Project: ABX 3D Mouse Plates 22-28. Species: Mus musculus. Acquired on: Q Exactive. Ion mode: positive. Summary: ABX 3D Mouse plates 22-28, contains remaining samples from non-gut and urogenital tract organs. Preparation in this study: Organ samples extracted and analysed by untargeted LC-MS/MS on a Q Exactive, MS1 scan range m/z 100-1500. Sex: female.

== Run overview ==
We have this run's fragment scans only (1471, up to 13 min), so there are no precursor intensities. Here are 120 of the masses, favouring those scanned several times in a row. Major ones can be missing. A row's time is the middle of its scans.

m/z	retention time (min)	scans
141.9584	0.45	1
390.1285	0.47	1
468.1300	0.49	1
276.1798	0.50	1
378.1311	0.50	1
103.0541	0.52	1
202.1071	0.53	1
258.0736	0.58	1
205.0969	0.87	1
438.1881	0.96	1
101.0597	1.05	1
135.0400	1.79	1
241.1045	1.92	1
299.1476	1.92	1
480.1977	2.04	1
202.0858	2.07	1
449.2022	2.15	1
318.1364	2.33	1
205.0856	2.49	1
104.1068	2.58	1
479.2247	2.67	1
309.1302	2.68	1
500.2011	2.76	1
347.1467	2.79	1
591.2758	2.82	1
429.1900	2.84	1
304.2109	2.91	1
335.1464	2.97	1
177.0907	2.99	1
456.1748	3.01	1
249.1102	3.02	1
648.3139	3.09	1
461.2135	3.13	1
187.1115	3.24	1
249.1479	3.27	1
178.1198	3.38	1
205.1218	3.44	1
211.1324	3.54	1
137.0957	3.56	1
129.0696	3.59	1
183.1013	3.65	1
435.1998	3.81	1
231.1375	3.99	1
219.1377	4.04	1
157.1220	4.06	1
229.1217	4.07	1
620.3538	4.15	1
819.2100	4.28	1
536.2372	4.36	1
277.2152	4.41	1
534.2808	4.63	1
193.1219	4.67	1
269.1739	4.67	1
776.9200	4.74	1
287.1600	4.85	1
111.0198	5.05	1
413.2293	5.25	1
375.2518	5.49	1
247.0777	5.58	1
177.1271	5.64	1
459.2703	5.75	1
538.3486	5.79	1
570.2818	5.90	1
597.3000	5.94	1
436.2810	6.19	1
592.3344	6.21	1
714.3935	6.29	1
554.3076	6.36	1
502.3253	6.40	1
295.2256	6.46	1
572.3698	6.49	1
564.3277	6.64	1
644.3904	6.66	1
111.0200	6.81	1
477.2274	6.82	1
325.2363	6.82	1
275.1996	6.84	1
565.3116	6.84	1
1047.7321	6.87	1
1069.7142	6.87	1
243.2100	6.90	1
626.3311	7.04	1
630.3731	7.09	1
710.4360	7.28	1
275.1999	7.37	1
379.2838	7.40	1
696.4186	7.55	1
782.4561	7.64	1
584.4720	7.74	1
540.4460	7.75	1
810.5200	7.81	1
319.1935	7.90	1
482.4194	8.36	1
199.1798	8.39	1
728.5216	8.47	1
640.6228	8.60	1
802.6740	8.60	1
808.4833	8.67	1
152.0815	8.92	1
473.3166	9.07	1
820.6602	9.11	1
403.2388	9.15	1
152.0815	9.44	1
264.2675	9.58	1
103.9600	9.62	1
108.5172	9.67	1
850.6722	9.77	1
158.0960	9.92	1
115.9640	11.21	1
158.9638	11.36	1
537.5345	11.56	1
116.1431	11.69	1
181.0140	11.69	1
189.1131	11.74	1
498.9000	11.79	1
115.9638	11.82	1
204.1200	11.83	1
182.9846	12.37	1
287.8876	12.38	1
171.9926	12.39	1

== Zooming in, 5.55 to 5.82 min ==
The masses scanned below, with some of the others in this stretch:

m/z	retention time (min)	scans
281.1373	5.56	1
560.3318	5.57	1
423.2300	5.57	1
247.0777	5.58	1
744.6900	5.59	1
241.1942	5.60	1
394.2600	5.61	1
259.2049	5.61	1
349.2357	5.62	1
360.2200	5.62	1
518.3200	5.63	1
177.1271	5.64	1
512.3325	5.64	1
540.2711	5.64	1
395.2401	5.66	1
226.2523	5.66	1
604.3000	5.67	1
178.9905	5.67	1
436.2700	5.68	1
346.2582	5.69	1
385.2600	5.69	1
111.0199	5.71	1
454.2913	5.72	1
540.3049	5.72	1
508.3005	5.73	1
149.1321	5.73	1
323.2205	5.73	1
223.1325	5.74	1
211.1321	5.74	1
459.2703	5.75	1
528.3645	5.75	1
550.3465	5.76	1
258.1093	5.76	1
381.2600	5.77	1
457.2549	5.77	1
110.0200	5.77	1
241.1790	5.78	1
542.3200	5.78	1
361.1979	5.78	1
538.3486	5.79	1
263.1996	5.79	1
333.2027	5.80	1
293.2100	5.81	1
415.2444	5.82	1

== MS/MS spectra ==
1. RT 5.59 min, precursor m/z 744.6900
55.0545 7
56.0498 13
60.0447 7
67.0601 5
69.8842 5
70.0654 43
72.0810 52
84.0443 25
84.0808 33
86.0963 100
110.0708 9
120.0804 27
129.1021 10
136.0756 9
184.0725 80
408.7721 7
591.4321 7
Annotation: Fragments with one fitting formula: 120.0804 C8H10N+, 86.0963 C5H12N+, 84.0808 C5H10N+, 72.0810 C4H10N+, 70.0654 C4H8N+.

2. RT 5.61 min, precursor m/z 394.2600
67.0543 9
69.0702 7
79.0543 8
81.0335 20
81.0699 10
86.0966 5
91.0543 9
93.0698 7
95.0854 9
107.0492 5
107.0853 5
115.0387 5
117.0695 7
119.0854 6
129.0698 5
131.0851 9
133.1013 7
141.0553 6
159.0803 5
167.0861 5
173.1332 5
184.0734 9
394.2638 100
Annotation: Ranked ion formulas (unconfirmed): C19H40NO5S+, score 0.10. Fragments with one fitting formula: 95.0854 C7H11+, 91.0543 C7H7+, 81.0699 C6H9+, 81.0335 C5H5O+, 67.0543 C5H7+.

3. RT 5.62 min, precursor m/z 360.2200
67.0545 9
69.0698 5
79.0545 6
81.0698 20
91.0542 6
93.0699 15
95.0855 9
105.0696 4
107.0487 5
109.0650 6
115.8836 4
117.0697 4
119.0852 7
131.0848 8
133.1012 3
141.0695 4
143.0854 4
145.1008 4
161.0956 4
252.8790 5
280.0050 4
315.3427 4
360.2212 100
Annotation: Ranked ion formulas (unconfirmed): C18H34NO4S+, score 0.38. Fragments with one fitting formula: 131.0848 C10H11+, 95.0855 C7H11+, 93.0699 C7H9+, 81.0698 C6H9+, 67.0545 C5H7+.

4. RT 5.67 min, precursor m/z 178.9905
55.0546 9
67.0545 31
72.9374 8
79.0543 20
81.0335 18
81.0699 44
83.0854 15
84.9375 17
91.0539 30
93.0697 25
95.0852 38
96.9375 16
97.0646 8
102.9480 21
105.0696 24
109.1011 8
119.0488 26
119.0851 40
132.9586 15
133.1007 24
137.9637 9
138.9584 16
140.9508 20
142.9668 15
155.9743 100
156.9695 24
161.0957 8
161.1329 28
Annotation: Reads as iron adduct ion (FeC6H7N2O+). (p = 0.97)

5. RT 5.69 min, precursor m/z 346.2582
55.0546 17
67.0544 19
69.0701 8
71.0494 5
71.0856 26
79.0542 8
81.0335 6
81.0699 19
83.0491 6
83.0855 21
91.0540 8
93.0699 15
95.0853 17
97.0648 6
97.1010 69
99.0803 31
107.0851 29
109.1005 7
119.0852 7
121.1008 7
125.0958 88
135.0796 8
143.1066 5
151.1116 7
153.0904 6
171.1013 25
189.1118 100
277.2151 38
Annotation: The ion is C18H36NO5+. (p = 0.91)

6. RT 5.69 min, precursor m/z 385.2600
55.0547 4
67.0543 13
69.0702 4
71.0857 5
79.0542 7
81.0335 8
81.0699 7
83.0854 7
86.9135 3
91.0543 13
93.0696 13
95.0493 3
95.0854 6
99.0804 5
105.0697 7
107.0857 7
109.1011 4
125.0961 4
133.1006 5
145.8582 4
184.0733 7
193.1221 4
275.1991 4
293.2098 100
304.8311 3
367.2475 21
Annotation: Ranked ion formulas (unconfirmed): C22H33N4O2+, score 0.41. Fragments with one fitting formula: 93.0696 C7H9+, 91.0543 C7H7+, 81.0335 C5H5O+, 79.0542 C6H7+, 67.0543 C5H7+.

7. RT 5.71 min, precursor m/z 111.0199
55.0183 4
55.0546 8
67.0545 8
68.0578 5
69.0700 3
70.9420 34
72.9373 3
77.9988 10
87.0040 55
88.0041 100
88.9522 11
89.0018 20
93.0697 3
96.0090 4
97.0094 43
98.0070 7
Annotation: Unknown.

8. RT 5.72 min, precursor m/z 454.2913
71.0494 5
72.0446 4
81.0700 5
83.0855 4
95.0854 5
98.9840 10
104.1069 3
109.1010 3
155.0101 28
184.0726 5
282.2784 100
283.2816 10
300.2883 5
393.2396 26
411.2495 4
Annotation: Likely the lipid LPE 16:0 (C21H44NO7P, [M+H]+). (p = 0.82)

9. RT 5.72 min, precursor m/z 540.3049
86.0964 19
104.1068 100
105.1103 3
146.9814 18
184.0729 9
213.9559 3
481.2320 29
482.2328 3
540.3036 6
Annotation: C26H48NNaO7P+; most likely C26H48NO7P as [M+Na]+. No structure assigned. (p = 0.98) Likely class: Glycerophospholipids.

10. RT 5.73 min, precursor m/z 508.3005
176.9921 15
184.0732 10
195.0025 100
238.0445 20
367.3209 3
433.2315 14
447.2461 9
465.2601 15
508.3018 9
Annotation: C22H48NNaO8P+; most likely C22H48NO8P as [M+Na]+. No structure assigned. (p = 0.73)

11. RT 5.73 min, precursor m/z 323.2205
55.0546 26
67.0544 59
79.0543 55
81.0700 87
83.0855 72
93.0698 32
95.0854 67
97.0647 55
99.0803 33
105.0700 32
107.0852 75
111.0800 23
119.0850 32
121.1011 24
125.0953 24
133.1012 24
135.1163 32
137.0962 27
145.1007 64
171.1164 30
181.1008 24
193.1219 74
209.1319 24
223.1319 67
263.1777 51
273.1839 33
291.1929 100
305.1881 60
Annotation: Tentative composition C19H31O4+. (p = 0.53)

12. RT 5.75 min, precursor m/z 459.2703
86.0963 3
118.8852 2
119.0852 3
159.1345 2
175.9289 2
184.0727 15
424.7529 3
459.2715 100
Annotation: Fragments with one fitting formula: 119.0852 C9H11+, 86.0963 C5H12N+.

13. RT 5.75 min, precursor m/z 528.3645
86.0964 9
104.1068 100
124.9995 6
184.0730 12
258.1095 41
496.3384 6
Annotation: Ranked ion formulas (unconfirmed): C25H55NO8P+, score 0.51. If right, neutral C25H54NO8P, [M+H]+. Fragments with one fitting formula: 104.1068 C5H14NO+, 86.0964 C5H12N+.

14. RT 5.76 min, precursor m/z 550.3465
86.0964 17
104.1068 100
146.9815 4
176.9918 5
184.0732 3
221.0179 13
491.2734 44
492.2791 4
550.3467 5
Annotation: Ranked ion formulas (unconfirmed): C25H54NNaO8P+, score 0.84. If right, neutral C25H54NO8P, [M+Na]+. Neutral losses: C3H9N to 491.2734. Fragments with one fitting formula: 104.1068 C5H14NO+, 86.0964 C5H12N+.

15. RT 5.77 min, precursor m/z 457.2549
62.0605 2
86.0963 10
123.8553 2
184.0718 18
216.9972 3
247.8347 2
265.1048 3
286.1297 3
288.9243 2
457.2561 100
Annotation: Fragments with one fitting formula: 86.0963 C5H12N+, 62.0605 C2H8NO+.

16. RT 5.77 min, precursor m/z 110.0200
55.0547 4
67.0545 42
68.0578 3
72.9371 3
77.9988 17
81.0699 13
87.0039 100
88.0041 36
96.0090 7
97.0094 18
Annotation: Likely inorganic or metal-containing ion. A better scan would help confirm this. (p = 0.89)

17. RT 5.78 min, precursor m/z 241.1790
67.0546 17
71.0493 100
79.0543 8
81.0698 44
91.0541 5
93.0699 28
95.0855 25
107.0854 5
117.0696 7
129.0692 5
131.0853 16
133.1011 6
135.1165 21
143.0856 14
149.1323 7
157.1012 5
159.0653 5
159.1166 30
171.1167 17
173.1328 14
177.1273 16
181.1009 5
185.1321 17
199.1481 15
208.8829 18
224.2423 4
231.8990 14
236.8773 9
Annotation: C14H25O3+; most likely C14H24O3 as [M+H]+. No structure assigned. (p = 0.82).
Candidates for C14H24O3 [M+H]+, with the chance of each:
  methyl 12-methoxydodeca-9,11-dienoate, COC=CC=CCCCCCCCC(=O)OC: 0.20
  something else: 0.80

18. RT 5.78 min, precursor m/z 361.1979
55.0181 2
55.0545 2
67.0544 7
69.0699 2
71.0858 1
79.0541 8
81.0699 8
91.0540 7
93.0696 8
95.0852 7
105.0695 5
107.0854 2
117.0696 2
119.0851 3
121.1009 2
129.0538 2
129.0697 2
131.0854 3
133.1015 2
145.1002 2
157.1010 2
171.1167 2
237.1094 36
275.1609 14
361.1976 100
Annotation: Tentative composition C19H30NaO5+. A better scan would help confirm this. (p = 0.79)

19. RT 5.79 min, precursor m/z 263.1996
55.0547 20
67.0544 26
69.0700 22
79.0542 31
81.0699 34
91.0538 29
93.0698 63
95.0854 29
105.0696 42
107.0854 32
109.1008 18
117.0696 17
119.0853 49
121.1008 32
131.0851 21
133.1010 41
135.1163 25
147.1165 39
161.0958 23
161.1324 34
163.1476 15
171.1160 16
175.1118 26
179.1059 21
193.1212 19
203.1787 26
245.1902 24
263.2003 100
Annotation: A weak lead: FA 17:3;O, C17H28O3, [M+H-H2O]+. (p = 0.69)

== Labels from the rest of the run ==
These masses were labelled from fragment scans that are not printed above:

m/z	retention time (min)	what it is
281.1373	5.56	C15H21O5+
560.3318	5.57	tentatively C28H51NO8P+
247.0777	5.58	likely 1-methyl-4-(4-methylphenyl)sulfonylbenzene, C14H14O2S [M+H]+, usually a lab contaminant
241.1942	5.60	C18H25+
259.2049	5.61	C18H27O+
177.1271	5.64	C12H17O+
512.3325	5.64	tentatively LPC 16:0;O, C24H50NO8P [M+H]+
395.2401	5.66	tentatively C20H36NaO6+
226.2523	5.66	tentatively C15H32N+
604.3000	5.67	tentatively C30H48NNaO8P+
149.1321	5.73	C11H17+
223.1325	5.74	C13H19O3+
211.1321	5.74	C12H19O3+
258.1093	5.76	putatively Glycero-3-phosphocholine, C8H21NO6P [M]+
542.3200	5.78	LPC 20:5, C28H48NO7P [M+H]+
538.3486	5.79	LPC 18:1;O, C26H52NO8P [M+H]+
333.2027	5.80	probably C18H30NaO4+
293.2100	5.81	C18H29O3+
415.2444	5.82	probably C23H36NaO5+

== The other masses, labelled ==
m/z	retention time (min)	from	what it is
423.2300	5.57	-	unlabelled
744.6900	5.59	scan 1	unlabelled
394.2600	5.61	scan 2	unlabelled
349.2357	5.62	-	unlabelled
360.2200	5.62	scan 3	unlabelled
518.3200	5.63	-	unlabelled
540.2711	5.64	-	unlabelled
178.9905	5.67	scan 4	probably an iron adduct ion
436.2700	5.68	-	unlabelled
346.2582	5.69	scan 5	C18H36NO5+
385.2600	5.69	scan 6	unlabelled
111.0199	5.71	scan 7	unlabelled
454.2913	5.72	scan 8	likely LPE 16:0, C21H44NO7P [M+H]+
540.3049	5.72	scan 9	probably C26H48NO7P [M+Na]+
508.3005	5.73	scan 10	probably C22H48NO8P [M+Na]+
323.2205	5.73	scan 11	tentatively C19H31O4+
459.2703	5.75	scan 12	unlabelled
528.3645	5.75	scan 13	unlabelled
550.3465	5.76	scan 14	unlabelled
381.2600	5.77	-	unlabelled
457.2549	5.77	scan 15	unlabelled
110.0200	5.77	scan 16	probably an inorganic or metal-containing ion
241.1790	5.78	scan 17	probably C14H24O3 [M+H]+
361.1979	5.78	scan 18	tentatively C19H30NaO5+
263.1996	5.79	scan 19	tentatively FA 17:3;O, C17H28O3 [M+H-H2O]+